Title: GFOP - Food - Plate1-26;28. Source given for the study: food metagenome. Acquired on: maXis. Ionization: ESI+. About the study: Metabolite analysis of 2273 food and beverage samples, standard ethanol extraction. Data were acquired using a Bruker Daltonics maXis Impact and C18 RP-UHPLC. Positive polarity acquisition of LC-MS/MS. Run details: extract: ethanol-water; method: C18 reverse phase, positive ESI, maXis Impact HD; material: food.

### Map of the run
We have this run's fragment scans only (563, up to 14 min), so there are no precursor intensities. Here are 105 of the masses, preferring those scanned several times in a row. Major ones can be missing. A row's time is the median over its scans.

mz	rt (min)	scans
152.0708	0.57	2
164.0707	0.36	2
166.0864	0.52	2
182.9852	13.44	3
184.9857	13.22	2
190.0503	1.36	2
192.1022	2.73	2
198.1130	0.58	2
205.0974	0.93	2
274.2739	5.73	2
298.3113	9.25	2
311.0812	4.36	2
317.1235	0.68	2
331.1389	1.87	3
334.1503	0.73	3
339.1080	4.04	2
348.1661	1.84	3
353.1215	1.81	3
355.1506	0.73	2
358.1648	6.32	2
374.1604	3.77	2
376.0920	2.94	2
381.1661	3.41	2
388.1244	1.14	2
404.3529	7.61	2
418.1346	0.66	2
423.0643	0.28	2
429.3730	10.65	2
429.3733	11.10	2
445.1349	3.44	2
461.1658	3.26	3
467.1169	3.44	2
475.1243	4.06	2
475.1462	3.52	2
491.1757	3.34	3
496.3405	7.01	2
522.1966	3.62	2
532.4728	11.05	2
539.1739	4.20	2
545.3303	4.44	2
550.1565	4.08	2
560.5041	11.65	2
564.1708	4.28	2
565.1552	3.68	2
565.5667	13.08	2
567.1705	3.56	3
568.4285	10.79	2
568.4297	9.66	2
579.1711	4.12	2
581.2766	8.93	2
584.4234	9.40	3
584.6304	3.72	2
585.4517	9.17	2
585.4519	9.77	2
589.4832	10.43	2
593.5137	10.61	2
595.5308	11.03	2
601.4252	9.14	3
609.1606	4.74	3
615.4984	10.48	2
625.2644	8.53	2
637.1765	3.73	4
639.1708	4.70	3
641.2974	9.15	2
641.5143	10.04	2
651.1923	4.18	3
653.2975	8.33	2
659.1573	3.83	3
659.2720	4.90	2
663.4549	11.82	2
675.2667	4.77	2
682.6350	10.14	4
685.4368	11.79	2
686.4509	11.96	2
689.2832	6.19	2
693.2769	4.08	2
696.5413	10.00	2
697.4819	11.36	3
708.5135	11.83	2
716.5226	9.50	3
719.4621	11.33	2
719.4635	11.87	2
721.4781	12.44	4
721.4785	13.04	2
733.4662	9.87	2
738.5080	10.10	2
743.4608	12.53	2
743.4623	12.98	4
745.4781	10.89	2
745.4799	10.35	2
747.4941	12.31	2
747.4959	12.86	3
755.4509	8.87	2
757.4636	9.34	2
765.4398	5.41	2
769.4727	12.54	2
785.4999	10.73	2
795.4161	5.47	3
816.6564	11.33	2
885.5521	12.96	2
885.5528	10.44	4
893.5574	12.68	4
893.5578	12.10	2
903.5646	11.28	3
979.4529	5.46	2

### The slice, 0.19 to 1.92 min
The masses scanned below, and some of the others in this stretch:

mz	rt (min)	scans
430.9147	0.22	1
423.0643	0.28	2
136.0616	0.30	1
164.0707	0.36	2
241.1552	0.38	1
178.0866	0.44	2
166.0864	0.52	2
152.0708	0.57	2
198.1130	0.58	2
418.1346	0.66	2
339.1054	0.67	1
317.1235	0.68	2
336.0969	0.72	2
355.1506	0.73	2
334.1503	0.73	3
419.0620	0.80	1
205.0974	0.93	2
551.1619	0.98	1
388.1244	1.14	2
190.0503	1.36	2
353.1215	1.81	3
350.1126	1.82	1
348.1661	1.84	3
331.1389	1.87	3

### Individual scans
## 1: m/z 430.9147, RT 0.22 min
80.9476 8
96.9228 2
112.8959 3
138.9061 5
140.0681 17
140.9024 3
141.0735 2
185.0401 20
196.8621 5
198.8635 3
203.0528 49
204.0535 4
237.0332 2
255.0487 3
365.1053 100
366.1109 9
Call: Reads as salt cluster ion. A better scan would help confirm this. (p = 0.83)

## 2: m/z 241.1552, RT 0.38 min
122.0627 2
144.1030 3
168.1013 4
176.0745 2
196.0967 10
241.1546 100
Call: Likely formula C12H20N2O3 ([M+H]+, ion C12H21N2O3+). (p = 0.79).
Candidates for C12H20N2O3 [M+H]+, with the chance of each:
  11% Pirbuterol, CC(C)(C)NCC(O)c1ccc(O)c(CO)n1
  89% something else
Peak assignments:
  168.1013 C9H14NO2+ (C3H7NO lost)
  196.0967 C10H14NO3+ (C2H7N lost)
  241.1546 C12H21N2O3+ (precursor)

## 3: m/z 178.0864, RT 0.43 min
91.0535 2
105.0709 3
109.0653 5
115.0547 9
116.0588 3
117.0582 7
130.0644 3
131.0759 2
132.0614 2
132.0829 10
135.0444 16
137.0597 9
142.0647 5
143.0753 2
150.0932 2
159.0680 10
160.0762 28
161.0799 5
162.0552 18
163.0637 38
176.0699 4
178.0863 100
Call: Likely formula C10H11NO2 ([M+H]+, ion C10H12NO2+). (p = 0.80).
Candidates for C10H11NO2 [M+H]+, with the chance of each:
  40% 1,2-Dehydrosalsolinol, CC1=NCCc2cc(O)c(O)cc21
  4% CN1C=Cc2cc(O)c(O)cc2C1 (in silico)
  56% something else
Peak assignments:
  91.0535 C7H7+ (C3H5NO2 lost)
  109.0653 C7H9O+ (C3H3NO lost)
  115.0547 C9H7+ (CH5NO2 lost)
  117.0582 C8H7N+•
  130.0644 C9H8N+ (CH4O2 lost)
  135.0444 C8H7O2+ (C2H5N lost)
  137.0597 C8H9O2+ (C2H3N lost)
  142.0647 C10H8N+ (2 H2O lost)
  159.0680 C10H9NO+•
  160.0762 C10H10NO+ (H2O lost)
  162.0552 C9H8NO2+ (CH4 lost)
  163.0637 C9H9NO2+•
  178.0863 C10H12NO2+ (precursor)

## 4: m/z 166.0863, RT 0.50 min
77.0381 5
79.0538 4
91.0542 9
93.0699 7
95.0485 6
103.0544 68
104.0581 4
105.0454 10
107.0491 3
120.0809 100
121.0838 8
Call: Putatively Phenylalanine (C9H11NO2, [M+H]+): NC(Cc1ccccc1)C(=O)O. Class: Organic acids and derivatives > Carboxylic acids and derivatives.
Peak assignments:
  79.0538 C6H7+ (C3H5NO2 lost)
  91.0542 C7H7+ benzyl/tropylium
  93.0699 C7H9+ (C2H3NO2 lost)
  95.0485 C6H7O+ (C3H5NO lost)
  103.0544 C8H7+ (CH5NO2 lost)
  120.0809 C8H10N+ phenylalanine immonium

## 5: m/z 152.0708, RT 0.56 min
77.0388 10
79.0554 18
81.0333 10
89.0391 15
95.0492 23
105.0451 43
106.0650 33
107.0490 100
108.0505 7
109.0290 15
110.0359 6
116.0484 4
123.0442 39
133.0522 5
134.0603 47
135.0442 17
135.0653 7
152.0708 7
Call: The ion is C8H10NO2+. (p = 1.00). Class: Phenols.
Peak assignments:
  77.0388 C6H5+ (C2H5NO2 lost)
  81.0333 C5H5O+ (C3H5NO lost)
  89.0391 C7H5+ (CH5NO2 lost)
  95.0492 C6H7O+ (C2H3NO lost)
  106.0650 C7H8N+ (CH2O2 lost)
  107.0490 C7H7O+ (CH3NO lost)
  109.0290 C6H5O2+ (C2H5N lost)
  123.0442 C7H7O2+ (CH3N lost)
  134.0603 C8H8NO+ (H2O lost)
  135.0442 C8H7O2+ (NH3 lost)
  152.0708 C8H10NO2+ (precursor)

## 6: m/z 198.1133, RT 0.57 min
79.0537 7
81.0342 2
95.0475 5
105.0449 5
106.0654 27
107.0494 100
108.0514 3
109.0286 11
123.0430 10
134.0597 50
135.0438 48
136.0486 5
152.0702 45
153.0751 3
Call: Likely formula C10H15NO3 ([M+H]+, ion C10H16NO3+). (p = 1.00).
Candidates for C10H15NO3 [M+H]+, with the chance of each:
  33% 4-(2-amino-1-ethoxyethyl)benzene-1,2-diol, CCOC(CN)c1ccc(O)c(O)c1
  67% something else
Peak assignments:
  79.0537 C6H7+ (C4H9NO3 lost)
  106.0654 C7H8N+ (C3H8O3 lost)
  107.0494 C7H7O+ (C3H9NO2 lost)
  109.0286 C6H5O2+ (C4H11NO lost)
  134.0597 C8H8NO+
  135.0438 C8H7O2+
  152.0702 C8H10NO2+ (C2H6O lost)

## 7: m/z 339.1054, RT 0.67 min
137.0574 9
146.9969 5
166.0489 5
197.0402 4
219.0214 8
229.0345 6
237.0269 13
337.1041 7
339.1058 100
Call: Tentative composition C14H20NaO8+. Another ion of the same compound would help confirm this.

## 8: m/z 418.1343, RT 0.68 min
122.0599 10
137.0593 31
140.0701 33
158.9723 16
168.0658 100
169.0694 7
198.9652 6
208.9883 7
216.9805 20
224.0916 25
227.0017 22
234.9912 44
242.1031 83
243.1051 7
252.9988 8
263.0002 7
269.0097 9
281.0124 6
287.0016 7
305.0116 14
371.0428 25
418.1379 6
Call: Likely formula C17H23NO11 ([M+H]+, ion C17H24NO11+). A better scan would help confirm this. (p = 0.78).
Peak assignments:
  122.0599 C7H8NO+
  137.0593 C8H9O2+
  140.0701 C7H10NO2+
  168.0658 C8H10NO3+
  224.0916 C11H14NO4+ (C6H10O7 lost)
  242.1031 C11H16NO5+ (C6H8O6 lost)
  418.1379 C17H24NO11+ (precursor)

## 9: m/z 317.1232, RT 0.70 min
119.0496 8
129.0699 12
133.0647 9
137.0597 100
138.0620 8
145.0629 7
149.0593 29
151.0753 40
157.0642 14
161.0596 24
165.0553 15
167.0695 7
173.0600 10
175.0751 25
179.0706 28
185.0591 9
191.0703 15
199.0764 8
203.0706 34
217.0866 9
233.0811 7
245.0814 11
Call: [M+H]+ of C14H20O8; a weak lead is Hydroxytyrosol 1-O-glucoside, OCC1OC(OCCc2ccc(O)c(O)c2)C(O)C(O)C1O or something close to it. (p = 0.56).
Candidates for C14H20O8 [M+H]+, with the chance of each:
  11% Hydroxytyrosol 1-O-glucoside, OCC1OC(OCCc2ccc(O)c(O)c2)C(O)C(O)C1O
  89% something else
Peak assignments:
  119.0496 C8H7O+ (C6H14O7 lost)
  129.0699 C10H9+
  133.0647 C9H9O+ (C5H12O7 lost)
  137.0597 C8H9O2+ (C6H12O6 lost)
  149.0593 C9H9O2+ (C5H12O6 lost)
  151.0753 C9H11O2+ (C5H10O6 lost)
  157.0642 C11H9O+
  161.0596 C10H9O2+
  165.0553 C9H9O3+ (C5H12O5 lost)
  167.0695 C9H11O3+ (C5H10O5 lost)
  173.0600 C11H9O2+
  175.0751 C11H11O2+
  179.0706 C10H11O3+ (C4H10O5 lost)
  185.0591 C12H9O2+
  191.0703 C11H11O3+
  199.0764 C13H11O2+
  203.0706 C12H11O3+
  217.0866 C13H13O3+
  233.0811 C13H13O4+
  245.0814 C14H13O4+

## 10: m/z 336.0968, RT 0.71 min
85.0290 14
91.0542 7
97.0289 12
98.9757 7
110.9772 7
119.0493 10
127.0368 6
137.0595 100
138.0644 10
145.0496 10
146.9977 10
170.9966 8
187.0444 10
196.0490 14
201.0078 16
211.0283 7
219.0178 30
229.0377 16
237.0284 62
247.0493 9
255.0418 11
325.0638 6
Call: Fragments with one fitting formula: 145.0496 C6H9O4+, 97.0289 C5H5O2+, 91.0542 C7H7+, 85.0290 C4H5O2+.

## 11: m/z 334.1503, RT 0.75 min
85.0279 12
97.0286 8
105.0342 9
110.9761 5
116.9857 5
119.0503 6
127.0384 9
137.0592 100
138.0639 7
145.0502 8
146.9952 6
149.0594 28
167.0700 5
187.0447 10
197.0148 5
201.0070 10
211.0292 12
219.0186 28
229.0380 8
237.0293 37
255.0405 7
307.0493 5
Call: Likely formula C14H20O8 ([M+NH4]+, ion C14H24NO8+). (p = 0.97).
Peak assignments:
  85.0279 C4H5O2+
  97.0286 C5H5O2+
  105.0342 C7H5O+
  127.0384 C6H7O3+
  137.0592 C8H9O2+ (C6H15NO6 lost)
  145.0502 C6H9O4+ (C8H15NO4 lost)
  149.0594 C9H9O2+
  167.0700 C9H11O3+ (C5H13NO5 lost)
  187.0447 C4H11O8+ (C10H13N lost)

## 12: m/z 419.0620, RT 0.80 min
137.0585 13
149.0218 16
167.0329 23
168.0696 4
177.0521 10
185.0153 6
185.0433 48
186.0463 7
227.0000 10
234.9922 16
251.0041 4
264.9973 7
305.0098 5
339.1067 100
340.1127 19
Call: Tentative composition C14H20NaO11S+.

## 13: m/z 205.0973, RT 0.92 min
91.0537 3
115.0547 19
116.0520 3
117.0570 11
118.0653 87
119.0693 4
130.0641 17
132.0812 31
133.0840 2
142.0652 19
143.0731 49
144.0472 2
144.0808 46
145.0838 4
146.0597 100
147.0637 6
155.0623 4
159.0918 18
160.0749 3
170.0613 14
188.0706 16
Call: Putatively Tryptophan (C11H12N2O2, [M+H]+): NC(Cc1c[nH]c2ccccc12)C(=O)O. Compound class: Organoheterocyclic compounds / Indoles and derivatives.
Peak assignments:
  91.0537 C7H7+ (C4H6N2O2 lost)
  115.0547 C9H7+ (C2H6N2O2 lost)
  117.0570 C8H7N+•
  118.0653 C8H8N+ (C3H5NO2 lost)
  132.0812 C9H10N+ (C2H3NO2 lost)
  142.0652 C10H8N+ (CH5NO2 lost)
  143.0731 C10H9N+•
  144.0808 C10H10N+ (CH3NO2 lost)
  146.0597 C9H8NO+ (C2H5NO lost)
  159.0918 C10H11N2+ tryptophan immonium
  188.0706 C11H10NO2+ (NH3 lost)

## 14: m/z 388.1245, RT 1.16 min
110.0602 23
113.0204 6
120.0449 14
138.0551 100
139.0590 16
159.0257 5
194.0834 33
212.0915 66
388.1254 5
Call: Likely formula C16H21NO10 ([M+H]+, ion C16H22NO10+). (p = 0.97).
Peak assignments:
  110.0602 C6H8NO+
  120.0449 C7H6NO+
  138.0551 C7H8NO2+
  212.0915 C10H14NO4+ (C6H8O6 lost)
  388.1254 C16H22NO10+ (precursor)

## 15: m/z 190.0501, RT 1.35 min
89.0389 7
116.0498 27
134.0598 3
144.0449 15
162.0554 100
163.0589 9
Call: [M+H]+ of Kynurenic acid (C10H7NO3); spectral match. O=C(O)c1cc(=O)c2ccccc2[nH]1. Class: Organoheterocyclic compounds > Quinolines and derivatives.
Peak assignments:
  89.0389 C7H5+ (C3H3NO3 lost)
  116.0498 C8H6N+ (C2H2O3 lost)
  134.0598 C8H8NO+ (C2O2 lost)
  144.0449 C9H6NO+ (CH2O2 lost)
  162.0554 C9H8NO2+ (CO lost)

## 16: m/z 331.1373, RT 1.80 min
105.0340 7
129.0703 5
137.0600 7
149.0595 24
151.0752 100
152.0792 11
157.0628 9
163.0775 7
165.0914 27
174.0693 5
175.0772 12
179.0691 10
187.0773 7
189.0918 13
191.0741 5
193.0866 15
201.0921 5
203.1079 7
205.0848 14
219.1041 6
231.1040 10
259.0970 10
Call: [M+H]+ of C15H22O8; a weak lead is COc1cc(CCO)ccc1OC1OC(CO)C(O)C(O)C1O or something close to it. (p = 0.62).
Peak assignments:
  105.0340 C7H5O+
  129.0703 C10H9+
  137.0600 C8H9O2+ (C7H14O6 lost)
  149.0595 C9H9O2+ (C6H14O6 lost)
  151.0752 C9H11O2+ (C6H12O6 lost)
  165.0914 C10H13O2+ (C5H10O6 lost)
  189.0918 C12H13O2+
  193.0866 C11H13O3+ (C4H10O5 lost)
  259.0970 C15H15O4+

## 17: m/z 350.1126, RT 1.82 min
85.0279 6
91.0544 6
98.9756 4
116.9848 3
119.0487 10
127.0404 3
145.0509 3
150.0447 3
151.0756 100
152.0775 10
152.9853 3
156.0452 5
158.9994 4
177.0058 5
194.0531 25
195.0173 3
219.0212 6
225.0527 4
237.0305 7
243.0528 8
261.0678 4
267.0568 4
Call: Fragments with one fitting formula: 151.0756 C9H11O2+, 91.0544 C7H7+, 85.0279 C4H5O2+.

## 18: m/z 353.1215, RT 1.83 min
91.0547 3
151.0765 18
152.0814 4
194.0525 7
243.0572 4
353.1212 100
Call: Comes out with scan 16, and together they fit one molecule, C15H22O8, as [M+H]+ there and [M+Na]+ here. The ion is then C15H22NaO8+.

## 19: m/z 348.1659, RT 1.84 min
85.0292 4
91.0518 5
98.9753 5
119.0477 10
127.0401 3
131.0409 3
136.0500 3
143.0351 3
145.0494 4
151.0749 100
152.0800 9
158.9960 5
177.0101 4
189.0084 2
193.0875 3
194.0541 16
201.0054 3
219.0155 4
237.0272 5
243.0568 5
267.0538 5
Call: Tentative composition C15H26NO8+. Another ion of the same compound would help confirm this. (p = 0.85).
Peak assignments:
  151.0749 C9H11O2+ (C6H15NO6 lost)

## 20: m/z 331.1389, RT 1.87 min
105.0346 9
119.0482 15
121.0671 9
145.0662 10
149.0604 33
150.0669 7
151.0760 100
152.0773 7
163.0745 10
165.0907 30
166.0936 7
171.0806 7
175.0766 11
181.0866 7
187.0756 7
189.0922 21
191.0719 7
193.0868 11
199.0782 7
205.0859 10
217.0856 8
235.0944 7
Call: The ion is C15H23O8+. Another ion of the same compound would help confirm this. (p = 0.97).
Peak assignments:
  119.0482 C8H7O+
  149.0604 C9H9O2+ (C6H14O6 lost)
  151.0760 C9H11O2+ (C6H12O6 lost)
  163.0745 C10H11O2+ (C5H12O6 lost)
  165.0907 C10H13O2+ (C5H10O6 lost)
  171.0806 C12H11O+
  181.0866 C10H13O3+ (C5H10O5 lost)
  187.0756 C12H11O2+
  193.0868 C11H13O3+ (C4H10O5 lost)
  205.0859 C12H13O3+
  217.0856 C13H13O3+

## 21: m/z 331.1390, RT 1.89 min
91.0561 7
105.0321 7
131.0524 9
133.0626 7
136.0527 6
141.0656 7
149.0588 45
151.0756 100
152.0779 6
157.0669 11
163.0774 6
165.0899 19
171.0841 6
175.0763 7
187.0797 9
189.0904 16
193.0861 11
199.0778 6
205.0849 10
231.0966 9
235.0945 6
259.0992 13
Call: The ion is C15H23O8+. Another ion of the same compound would help confirm this. (p = 0.95).
Peak assignments:
  149.0588 C9H9O2+ (C6H14O6 lost)
  151.0756 C9H11O2+ (C6H12O6 lost)
  175.0763 C11H11O2+
  189.0904 C12H13O2+
  193.0861 C11H13O3+ (C4H10O5 lost)

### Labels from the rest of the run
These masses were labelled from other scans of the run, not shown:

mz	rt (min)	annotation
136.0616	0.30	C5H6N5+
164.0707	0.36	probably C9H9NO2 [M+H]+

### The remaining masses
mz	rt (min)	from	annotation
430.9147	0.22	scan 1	probably a salt cluster ion
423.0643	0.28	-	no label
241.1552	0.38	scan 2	probably C12H20N2O3 [M+H]+
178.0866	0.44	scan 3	probably C10H11NO2 [M+H]+
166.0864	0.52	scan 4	putatively Phenylalanine, C9H11NO2 [M+H]+
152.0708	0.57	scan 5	C8H10NO2+
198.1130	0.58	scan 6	probably C10H15NO3 [M+H]+
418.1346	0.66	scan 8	probably C17H23NO11 [M+H]+
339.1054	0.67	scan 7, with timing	probably [M+Na]+ of the molecule that gives 317.1235 (tentatively Hydroxytyrosol 1-O-glucoside or an isomer)
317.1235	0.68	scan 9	tentatively Hydroxytyrosol 1-O-glucoside or an isomer, C14H20O8 [M+H]+
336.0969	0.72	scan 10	no label
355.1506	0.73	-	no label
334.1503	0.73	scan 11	probably C14H20O8 [M+NH4]+
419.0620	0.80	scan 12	tentatively C14H20NaO11S+
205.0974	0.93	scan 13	putatively Tryptophan, C11H12N2O2 [M+H]+
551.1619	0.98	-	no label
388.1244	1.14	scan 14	probably C16H21NO10 [M+H]+
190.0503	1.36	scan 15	putatively Kynurenic acid, C10H7NO3 [M+H]+
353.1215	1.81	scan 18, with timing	probably [M+Na]+ of the molecule that gives 331.1389 (tentatively COc1cc(CCO)ccc1OC1OC(CO)C(O)C(O)C1O or an isomer)
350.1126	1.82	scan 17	no label
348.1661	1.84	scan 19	tentatively C15H26NO8+
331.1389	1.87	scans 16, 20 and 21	tentatively COc1cc(CCO)ccc1OC1OC(CO)C(O)C(O)C1O or an isomer, C15H22O8 [M+H]+

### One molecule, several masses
- At 0.68 min, 2 masses probably come from one molecule, tentatively Hydroxytyrosol 1-O-glucoside or an isomer (C14H20O8): 317.1235 [M+H]+ and 339.1054 [M+Na]+.
- At 1.87 min, 2 masses probably come from one molecule, tentatively COc1cc(CCO)ccc1OC1OC(CO)C(O)C(O)C1O or an isomer (C15H22O8): 331.1389 [M+H]+ and 353.1215 [M+Na]+.